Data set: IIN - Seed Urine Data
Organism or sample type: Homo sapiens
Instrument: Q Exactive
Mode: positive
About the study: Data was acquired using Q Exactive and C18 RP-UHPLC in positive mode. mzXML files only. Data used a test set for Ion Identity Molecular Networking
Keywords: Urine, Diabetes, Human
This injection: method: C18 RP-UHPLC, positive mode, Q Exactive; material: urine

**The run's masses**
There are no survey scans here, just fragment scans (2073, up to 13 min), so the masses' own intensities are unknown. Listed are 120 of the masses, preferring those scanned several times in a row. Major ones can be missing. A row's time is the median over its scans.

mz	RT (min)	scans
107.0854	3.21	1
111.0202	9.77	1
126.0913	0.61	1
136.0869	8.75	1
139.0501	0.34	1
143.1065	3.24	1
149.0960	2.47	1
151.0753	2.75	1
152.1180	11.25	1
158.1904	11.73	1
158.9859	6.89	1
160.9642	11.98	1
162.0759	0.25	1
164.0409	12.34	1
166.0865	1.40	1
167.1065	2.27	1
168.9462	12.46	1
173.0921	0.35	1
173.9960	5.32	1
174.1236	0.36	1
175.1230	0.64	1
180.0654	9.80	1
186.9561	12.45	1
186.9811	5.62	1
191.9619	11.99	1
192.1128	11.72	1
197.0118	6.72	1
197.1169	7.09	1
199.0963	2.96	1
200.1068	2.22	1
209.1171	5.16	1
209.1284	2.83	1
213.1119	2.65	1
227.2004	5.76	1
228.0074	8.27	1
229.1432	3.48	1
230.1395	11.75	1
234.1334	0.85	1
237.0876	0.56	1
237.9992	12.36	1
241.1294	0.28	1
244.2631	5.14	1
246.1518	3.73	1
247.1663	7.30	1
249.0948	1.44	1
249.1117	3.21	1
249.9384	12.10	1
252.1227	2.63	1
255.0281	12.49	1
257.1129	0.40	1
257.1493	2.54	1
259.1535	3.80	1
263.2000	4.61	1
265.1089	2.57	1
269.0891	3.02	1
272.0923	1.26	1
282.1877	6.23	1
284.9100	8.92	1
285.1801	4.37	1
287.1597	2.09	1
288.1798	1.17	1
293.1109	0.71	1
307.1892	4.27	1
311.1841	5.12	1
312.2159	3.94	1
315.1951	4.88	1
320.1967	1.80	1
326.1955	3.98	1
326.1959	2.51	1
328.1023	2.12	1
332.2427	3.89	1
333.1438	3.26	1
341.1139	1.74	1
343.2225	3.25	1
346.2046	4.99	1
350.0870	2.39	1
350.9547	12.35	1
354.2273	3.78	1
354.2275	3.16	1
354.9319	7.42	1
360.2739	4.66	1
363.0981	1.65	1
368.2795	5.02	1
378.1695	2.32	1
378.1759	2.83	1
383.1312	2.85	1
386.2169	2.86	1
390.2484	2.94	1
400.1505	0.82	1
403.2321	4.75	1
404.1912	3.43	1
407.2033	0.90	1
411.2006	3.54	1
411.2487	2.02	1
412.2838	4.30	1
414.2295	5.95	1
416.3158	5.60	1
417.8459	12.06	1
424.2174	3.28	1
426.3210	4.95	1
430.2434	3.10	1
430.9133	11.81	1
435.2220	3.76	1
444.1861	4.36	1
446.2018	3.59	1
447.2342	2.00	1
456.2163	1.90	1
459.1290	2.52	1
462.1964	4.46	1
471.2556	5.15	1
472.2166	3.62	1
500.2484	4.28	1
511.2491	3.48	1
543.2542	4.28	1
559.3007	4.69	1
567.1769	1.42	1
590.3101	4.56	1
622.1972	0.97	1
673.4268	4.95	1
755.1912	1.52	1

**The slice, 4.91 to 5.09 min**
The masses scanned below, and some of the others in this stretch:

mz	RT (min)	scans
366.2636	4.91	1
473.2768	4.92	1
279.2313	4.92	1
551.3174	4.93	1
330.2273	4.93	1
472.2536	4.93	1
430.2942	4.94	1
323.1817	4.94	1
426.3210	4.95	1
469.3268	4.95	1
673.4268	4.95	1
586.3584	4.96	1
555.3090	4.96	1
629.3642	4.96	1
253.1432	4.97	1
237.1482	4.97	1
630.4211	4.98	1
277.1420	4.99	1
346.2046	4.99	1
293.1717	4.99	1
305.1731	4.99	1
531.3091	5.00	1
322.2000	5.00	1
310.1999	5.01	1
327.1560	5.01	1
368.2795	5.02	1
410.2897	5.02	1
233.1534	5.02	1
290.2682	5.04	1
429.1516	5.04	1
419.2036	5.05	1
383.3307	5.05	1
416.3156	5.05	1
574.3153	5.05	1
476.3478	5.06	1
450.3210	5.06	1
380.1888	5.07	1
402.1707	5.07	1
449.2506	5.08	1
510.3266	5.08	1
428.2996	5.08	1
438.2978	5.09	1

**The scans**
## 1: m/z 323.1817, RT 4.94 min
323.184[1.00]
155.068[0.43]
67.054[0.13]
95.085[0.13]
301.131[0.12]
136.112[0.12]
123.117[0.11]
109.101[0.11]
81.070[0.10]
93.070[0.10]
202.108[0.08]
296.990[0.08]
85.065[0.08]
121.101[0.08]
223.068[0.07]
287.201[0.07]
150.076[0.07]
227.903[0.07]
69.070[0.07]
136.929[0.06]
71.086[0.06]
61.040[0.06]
Fragments with one fitting formula: 123.117 C9H15+, 109.101 C8H13+, 95.085 C7H11+, 81.070 C6H9+, 67.054 C5H7+. No formula scored well. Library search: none.

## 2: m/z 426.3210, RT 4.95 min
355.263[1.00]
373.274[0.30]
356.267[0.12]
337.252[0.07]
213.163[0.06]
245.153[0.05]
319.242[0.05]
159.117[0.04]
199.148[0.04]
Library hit: cholic acid; C24H40O5; [M+NH4]+; CC(CCC(=O)O)C1CCC2C3C(O)CC4CC(O)CCC4(C)C3CC(O)C12C.

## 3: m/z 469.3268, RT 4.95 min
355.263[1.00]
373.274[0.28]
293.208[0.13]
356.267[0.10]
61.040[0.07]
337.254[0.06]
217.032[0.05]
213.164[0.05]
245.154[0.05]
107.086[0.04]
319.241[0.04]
Likely formula C25H41NO6 ([M+NH4]+, ion C25H45N2O6+). (p = 0.84).
Candidates for C25H41NO6 [M+NH4]+, with the chance of each: CC(CCC(=O)O)C1CCC2C3C(O)CC4CC(OC(N)=O)CCC4(C)C3CC(O)C12C (in silico): 0.22 | other: 0.78

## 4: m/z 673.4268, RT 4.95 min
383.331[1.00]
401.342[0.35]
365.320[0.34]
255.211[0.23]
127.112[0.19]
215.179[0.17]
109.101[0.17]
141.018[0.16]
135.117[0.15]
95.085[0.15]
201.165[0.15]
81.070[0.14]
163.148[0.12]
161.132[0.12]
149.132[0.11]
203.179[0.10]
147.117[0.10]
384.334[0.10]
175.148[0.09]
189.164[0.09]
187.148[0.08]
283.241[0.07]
Fragments with one fitting formula: 135.117 C10H15+, 127.112 C8H15O+, 109.101 C8H13+, 95.085 C7H11+, 81.070 C6H9+. Ranked ion formulas (unconfirmed): C34H61N2O11+, score 0.14. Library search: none.

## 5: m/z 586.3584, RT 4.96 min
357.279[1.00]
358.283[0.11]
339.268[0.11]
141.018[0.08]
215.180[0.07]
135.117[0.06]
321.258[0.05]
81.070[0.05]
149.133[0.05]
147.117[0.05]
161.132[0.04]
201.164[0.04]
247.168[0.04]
Likely formula C30H48O10 ([M+NH4]+, ion C30H52NO10+). (p = 0.99). Likely class: Steroids and steroid derivatives.
Candidates for C30H48O10 [M+NH4]+, with the chance of each: CC(CCC(=O)O)C1CCC2C3C(O)CC4CC(OC5OC(C(=O)O)C(O)C(O)C5O)CCC4(C)C3CCC12C: 0.14 | chenodeoxycholoyl-24-O-(beta-glucuronate), CC(CCC(=O)OC1OC(C(=O)O)C(O)C(O)C1O)C1CCC2C3C(O)CC4CC(O)CCC4(C)C3CCC12C: 0.11 | hyodeoxycholate 6-O-(beta-glucuronate), CC(CCC(=O)O)C1CCC2C3CC(OC4OC(C(=O)O)C(O)C(O)C4O)C4CC(O)CCC4(C)C3CCC12C: 0.06 | deoxycholic acid 3-glucuronide, CC(CCC(=O)O)C1CCC2C3CCC4CC(OC5OC(C(=O)O)C(O)C(O)C5O)CCC4(C)C3CC(O)C12C: 0.05 | other: 0.64

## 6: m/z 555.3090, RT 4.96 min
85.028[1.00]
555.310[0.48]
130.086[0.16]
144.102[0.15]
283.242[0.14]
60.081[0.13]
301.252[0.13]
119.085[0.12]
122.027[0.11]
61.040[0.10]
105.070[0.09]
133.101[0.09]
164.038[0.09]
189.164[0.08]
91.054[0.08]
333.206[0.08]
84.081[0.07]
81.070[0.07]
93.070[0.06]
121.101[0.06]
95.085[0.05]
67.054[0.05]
Fragments with one fitting formula: 144.102 C7H14NO2+, 130.086 C6H12NO2+, 119.085 C9H11+, 85.028 C4H5O2+, 60.081 C3H10N+. Often a marker: 85.028 (the acylcarnitine marker); isomers are possible. Ranked ion formulas (unconfirmed): C28H47N2O7S+, score 0.49. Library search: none.

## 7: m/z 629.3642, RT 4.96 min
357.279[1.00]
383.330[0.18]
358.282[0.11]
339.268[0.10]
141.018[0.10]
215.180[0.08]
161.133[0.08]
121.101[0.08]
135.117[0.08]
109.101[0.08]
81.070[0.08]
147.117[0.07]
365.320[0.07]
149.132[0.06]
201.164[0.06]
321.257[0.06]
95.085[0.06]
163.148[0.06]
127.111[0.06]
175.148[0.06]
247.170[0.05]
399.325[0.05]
Fragments with one fitting formula: 161.133 C12H17+, 135.117 C10H15+, 121.101 C9H13+, 109.101 C8H13+, 81.070 C6H9+. Ranked ion formulas (unconfirmed): C31H53N2O11+, score 0.30. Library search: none.

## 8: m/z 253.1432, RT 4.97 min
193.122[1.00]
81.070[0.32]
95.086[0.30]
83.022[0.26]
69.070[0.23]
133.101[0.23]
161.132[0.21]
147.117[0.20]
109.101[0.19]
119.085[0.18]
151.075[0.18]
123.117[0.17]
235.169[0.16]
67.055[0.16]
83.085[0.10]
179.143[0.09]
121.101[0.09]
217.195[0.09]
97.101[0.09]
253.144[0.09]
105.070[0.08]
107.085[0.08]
Mass differences fit C2H4O2 to 193.122. Likely formula C14H20O4 ([M+H]+, ion C14H21O4+). (p = 0.89)

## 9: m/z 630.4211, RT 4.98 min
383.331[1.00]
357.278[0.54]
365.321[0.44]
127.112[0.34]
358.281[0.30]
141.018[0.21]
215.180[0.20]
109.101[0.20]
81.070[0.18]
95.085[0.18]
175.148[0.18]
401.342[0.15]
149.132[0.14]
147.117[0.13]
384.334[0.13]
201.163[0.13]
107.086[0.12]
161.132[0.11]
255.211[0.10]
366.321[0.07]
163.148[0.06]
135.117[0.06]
Ion formula C33H60NO10+; adduct and structure open. Another ion of the same compound would help confirm this.

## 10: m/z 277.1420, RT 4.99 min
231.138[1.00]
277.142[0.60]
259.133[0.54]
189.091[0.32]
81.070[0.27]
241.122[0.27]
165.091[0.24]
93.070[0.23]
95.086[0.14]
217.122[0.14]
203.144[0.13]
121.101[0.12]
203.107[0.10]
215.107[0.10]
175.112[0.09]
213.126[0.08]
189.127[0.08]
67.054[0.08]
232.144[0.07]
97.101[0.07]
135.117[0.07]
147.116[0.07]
Likely formula C16H20O4 ([M+H]+, ion C16H21O4+). (p = 0.80).
Candidates, with the chance of each: CC1=C(C)C(=O)C(CCC2(C)CCC(=O)O2)=C(C)C1=O as [M+H]+: 0.21 | CC(=CCC1=C(C)C(=O)C(C)=C(C)C1=O)CCC(=O)O as [M+H]+: 0.16 | Tocopheronic acid, CC1=C(C)C(=O)C(CCC(C)(O)CCC(=O)O)=C(C)C1=O as [M+H-H2O]+: 0.07 | other: 0.56

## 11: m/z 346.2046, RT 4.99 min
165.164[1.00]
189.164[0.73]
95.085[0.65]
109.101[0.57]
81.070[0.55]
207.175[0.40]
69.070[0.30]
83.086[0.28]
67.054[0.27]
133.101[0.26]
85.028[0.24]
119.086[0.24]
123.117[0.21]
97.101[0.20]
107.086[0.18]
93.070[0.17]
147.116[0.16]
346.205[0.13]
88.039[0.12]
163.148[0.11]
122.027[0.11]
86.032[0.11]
Ion formula C17H32NO4S+; adduct and structure open. (p = 0.97)

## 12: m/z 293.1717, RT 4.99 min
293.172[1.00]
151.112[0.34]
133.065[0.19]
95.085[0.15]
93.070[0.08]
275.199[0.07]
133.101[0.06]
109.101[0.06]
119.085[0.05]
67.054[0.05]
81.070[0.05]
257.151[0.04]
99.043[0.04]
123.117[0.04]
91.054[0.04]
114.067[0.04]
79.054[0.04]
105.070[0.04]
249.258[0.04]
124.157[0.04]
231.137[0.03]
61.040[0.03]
Mass differences fit 2 H2O to 257.151. A weak lead: FA 15:2;O2, C15H26O4, [M+Na]+. Another ion of the same compound would help confirm this. (p = 0.67)

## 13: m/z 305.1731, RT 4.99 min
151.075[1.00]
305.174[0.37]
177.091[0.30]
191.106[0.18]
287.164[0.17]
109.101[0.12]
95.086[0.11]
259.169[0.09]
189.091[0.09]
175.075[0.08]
Ion formula C18H25O4+; adduct and structure open. (p = 1.00) Likely class: Benzopyrans.

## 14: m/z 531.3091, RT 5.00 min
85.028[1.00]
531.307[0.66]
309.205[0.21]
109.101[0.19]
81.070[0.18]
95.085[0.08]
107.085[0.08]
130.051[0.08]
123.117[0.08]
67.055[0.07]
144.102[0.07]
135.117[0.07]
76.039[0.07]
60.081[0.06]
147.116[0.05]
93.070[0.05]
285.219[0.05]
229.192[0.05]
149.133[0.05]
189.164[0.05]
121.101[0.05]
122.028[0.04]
Fragments with one fitting formula: 109.101 C8H13+, 107.085 C8H11+, 95.085 C7H11+, 85.028 C4H5O2+, 81.070 C6H9+. Often a marker: 85.028 (the acylcarnitine marker); isomers are possible. Ranked ion formulas (unconfirmed): C26H47N2O7S+, score 0.59. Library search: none.

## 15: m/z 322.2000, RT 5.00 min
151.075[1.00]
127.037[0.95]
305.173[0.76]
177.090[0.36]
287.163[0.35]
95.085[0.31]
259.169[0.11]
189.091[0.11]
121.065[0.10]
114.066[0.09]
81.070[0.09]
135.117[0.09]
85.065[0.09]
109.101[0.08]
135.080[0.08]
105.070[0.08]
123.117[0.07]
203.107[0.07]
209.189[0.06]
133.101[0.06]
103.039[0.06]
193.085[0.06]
Likely formula C18H24O4 ([M+NH4]+, ion C18H28NO4+). (p = 0.96).
Candidates for C18H24O4 [M+NH4]+, with the chance of each: CC(=CCCC1(C)CCc2cc(O)c(C)c(C)c2O1)C(=O)O (in silico): 0.15 | other: 0.85

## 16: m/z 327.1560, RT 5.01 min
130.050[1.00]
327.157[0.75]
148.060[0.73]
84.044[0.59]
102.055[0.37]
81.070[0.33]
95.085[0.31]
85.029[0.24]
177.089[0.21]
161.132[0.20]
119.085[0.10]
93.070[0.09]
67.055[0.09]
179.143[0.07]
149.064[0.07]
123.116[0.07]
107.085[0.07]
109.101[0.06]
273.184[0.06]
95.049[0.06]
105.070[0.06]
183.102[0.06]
Elutes with scan 15, and the two masses fit one molecule, C18H24O4, as [M+NH4]+ there and [M+Na]+ here. The ion is then C18H24NaO4+.

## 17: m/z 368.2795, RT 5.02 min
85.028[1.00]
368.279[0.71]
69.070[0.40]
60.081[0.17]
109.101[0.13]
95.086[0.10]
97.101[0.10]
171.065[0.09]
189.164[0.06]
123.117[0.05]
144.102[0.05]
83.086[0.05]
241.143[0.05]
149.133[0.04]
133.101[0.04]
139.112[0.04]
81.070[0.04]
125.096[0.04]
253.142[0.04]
acylcarnitine; CAR 14:2; C21H37NO4; [M+H]+. The chain is known only by its carbons and double bonds.

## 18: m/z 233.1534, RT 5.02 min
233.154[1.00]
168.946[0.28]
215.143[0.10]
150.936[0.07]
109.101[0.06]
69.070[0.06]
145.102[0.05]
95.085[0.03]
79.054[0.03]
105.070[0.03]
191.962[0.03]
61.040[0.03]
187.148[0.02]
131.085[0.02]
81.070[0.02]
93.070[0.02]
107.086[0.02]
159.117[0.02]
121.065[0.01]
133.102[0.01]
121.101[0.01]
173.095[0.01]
Mass differences fit H2O to 215.143. Ion formula C15H21O2+; adduct and structure open.

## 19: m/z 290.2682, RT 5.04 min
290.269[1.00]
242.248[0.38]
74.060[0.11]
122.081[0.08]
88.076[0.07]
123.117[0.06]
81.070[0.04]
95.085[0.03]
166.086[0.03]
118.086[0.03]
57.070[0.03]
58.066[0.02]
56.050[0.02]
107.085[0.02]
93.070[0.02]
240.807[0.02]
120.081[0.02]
Likely formula C16H35NO3 ([M+H]+, ion C16H36NO3+). (p = 0.85).
Candidates for C16H35NO3 [M+H]+, with the chance of each: N,N-bis(2-hydroxyethyl)dodecan-1-amine oxide, CCCCCCCCCCCC[N+]([O-])(CCO)CCO: 0.49 | other: 0.51

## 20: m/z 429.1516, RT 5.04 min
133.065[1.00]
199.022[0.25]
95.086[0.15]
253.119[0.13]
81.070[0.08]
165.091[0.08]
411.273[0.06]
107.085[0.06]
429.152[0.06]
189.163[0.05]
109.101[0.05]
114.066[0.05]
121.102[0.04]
Mass differences fit C6H8O6 to 253.119. Fragments with one fitting formula: 107.085 C8H11+, 95.086 C7H11+, 81.070 C6H9+. Ranked ion formulas (unconfirmed): C21H26NaO8+, score 0.15. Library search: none.

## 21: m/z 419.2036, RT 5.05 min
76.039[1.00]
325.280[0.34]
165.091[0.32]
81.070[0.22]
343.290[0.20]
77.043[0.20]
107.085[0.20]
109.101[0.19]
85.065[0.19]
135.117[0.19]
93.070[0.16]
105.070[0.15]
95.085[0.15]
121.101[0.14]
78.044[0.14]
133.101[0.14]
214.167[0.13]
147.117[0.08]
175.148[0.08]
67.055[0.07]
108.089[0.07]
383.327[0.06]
Fragments with one fitting formula: 165.091 C10H13O2+, 109.101 C8H13+, 107.085 C8H11+, 81.070 C6H9+, 76.039 C2H6NO2+. No formula scored well. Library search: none.

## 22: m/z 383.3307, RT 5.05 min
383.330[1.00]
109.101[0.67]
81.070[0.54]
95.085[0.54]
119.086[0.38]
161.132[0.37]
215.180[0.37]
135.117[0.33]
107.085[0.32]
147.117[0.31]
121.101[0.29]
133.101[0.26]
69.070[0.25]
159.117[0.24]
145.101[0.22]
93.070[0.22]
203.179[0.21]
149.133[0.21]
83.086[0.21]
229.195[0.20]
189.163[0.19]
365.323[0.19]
Ion formula C27H43O+; adduct and structure open. (p = 0.99) Likely class: Steroids and steroid derivatives.

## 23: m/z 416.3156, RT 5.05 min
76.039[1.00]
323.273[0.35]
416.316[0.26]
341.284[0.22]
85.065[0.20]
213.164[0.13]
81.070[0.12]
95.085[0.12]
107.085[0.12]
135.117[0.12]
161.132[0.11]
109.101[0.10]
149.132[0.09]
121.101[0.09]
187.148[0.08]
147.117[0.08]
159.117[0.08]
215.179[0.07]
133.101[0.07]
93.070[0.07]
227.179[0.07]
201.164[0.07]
Ion formula C26H42NO3+; adduct and structure open. (p = 1.00) Likely class: Steroids and steroid derivatives.

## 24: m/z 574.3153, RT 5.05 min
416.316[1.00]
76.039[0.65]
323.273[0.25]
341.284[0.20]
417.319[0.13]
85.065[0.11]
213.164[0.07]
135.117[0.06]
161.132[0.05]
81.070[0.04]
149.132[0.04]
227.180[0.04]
Fragments with one fitting formula: 135.117 C10H15+, 85.065 C5H9O+, 76.039 C2H6NO2+. Ranked ion formulas (unconfirmed): C35H44NO6+, score 0.52; C27H48N3O8S+, score 0.38; C28H49NO9P+, score 0.09. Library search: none.

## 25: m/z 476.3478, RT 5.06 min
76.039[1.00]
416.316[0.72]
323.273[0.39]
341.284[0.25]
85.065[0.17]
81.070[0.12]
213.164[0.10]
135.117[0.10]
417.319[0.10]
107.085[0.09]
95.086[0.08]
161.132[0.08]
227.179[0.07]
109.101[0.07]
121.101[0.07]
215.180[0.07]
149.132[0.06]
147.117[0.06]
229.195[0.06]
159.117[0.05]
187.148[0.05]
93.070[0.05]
Likely formula C27H45N3O4 ([M+H]+, ion C27H46N3O4+). (p = 0.96).
Candidates for C27H45N3O4 [M+H]+, with the chance of each: CC(CCC(=O)NCC(=O)O)C1CCC2C3CCC4CC(NC(N)=O)CCC4(C)C3CCC12C (in silico): 0.15 | other: 0.85

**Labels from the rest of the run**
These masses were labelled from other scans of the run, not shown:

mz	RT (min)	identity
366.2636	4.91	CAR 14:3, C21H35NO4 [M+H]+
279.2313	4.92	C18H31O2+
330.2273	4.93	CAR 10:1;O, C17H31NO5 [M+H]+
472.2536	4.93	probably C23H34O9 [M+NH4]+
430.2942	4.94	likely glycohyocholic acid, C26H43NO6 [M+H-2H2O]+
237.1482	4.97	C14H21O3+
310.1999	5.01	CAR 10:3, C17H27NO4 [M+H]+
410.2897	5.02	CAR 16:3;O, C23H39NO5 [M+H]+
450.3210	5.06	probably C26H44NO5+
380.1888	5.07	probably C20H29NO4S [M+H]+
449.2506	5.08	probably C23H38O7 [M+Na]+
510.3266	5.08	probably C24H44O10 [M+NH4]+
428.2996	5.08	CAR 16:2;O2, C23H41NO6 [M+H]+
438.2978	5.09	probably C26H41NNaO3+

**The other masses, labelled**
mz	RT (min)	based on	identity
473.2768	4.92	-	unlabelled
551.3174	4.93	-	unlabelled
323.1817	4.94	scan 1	unlabelled
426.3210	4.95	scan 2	putatively cholic acid, C24H40O5 [M+NH4]+
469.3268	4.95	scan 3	probably C25H41NO6 [M+NH4]+
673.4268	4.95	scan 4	unlabelled
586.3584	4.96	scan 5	probably C30H48O10 [M+NH4]+
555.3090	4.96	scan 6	unlabelled
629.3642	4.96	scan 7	unlabelled
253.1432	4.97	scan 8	probably C14H20O4 [M+H]+
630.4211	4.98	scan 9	probably C33H60NO10+
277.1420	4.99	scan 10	probably C16H20O4 [M+H]+
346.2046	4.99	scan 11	C17H32NO4S+
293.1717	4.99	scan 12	tentatively FA 15:2;O2, C15H26O4 [M+Na]+
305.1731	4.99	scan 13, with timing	probably [M+H]+ of the molecule that gives 322.2000 (C18H24O4)
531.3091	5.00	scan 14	unlabelled
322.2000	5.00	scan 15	probably C18H24O4 [M+NH4]+
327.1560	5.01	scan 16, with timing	probably [M+Na]+ of the molecule that gives 322.2000 (C18H24O4)
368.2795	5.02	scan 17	CAR 14:2, C21H37NO4 [M+H]+
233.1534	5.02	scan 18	probably C15H21O2+
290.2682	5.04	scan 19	probably C16H35NO3 [M+H]+
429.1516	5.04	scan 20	unlabelled
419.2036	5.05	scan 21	unlabelled
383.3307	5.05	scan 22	C27H43O+
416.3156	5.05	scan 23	C26H42NO3+
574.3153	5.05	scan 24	unlabelled
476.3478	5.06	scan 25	probably C27H45N3O4 [M+H]+
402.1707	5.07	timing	probably [M+Na]+ of the molecule that gives 380.1888 (C20H29NO4S)

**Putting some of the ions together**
- At 5.00 min, 3 masses probably come from one molecule, C18H24O4: 322.2000 [M+NH4]+, 305.1731 [M+H]+ and 327.1560 [M+Na]+.
- At 5.07 min, 2 masses probably come from one molecule, C20H29NO4S: 380.1888 [M+H]+ and 402.1707 [M+Na]+.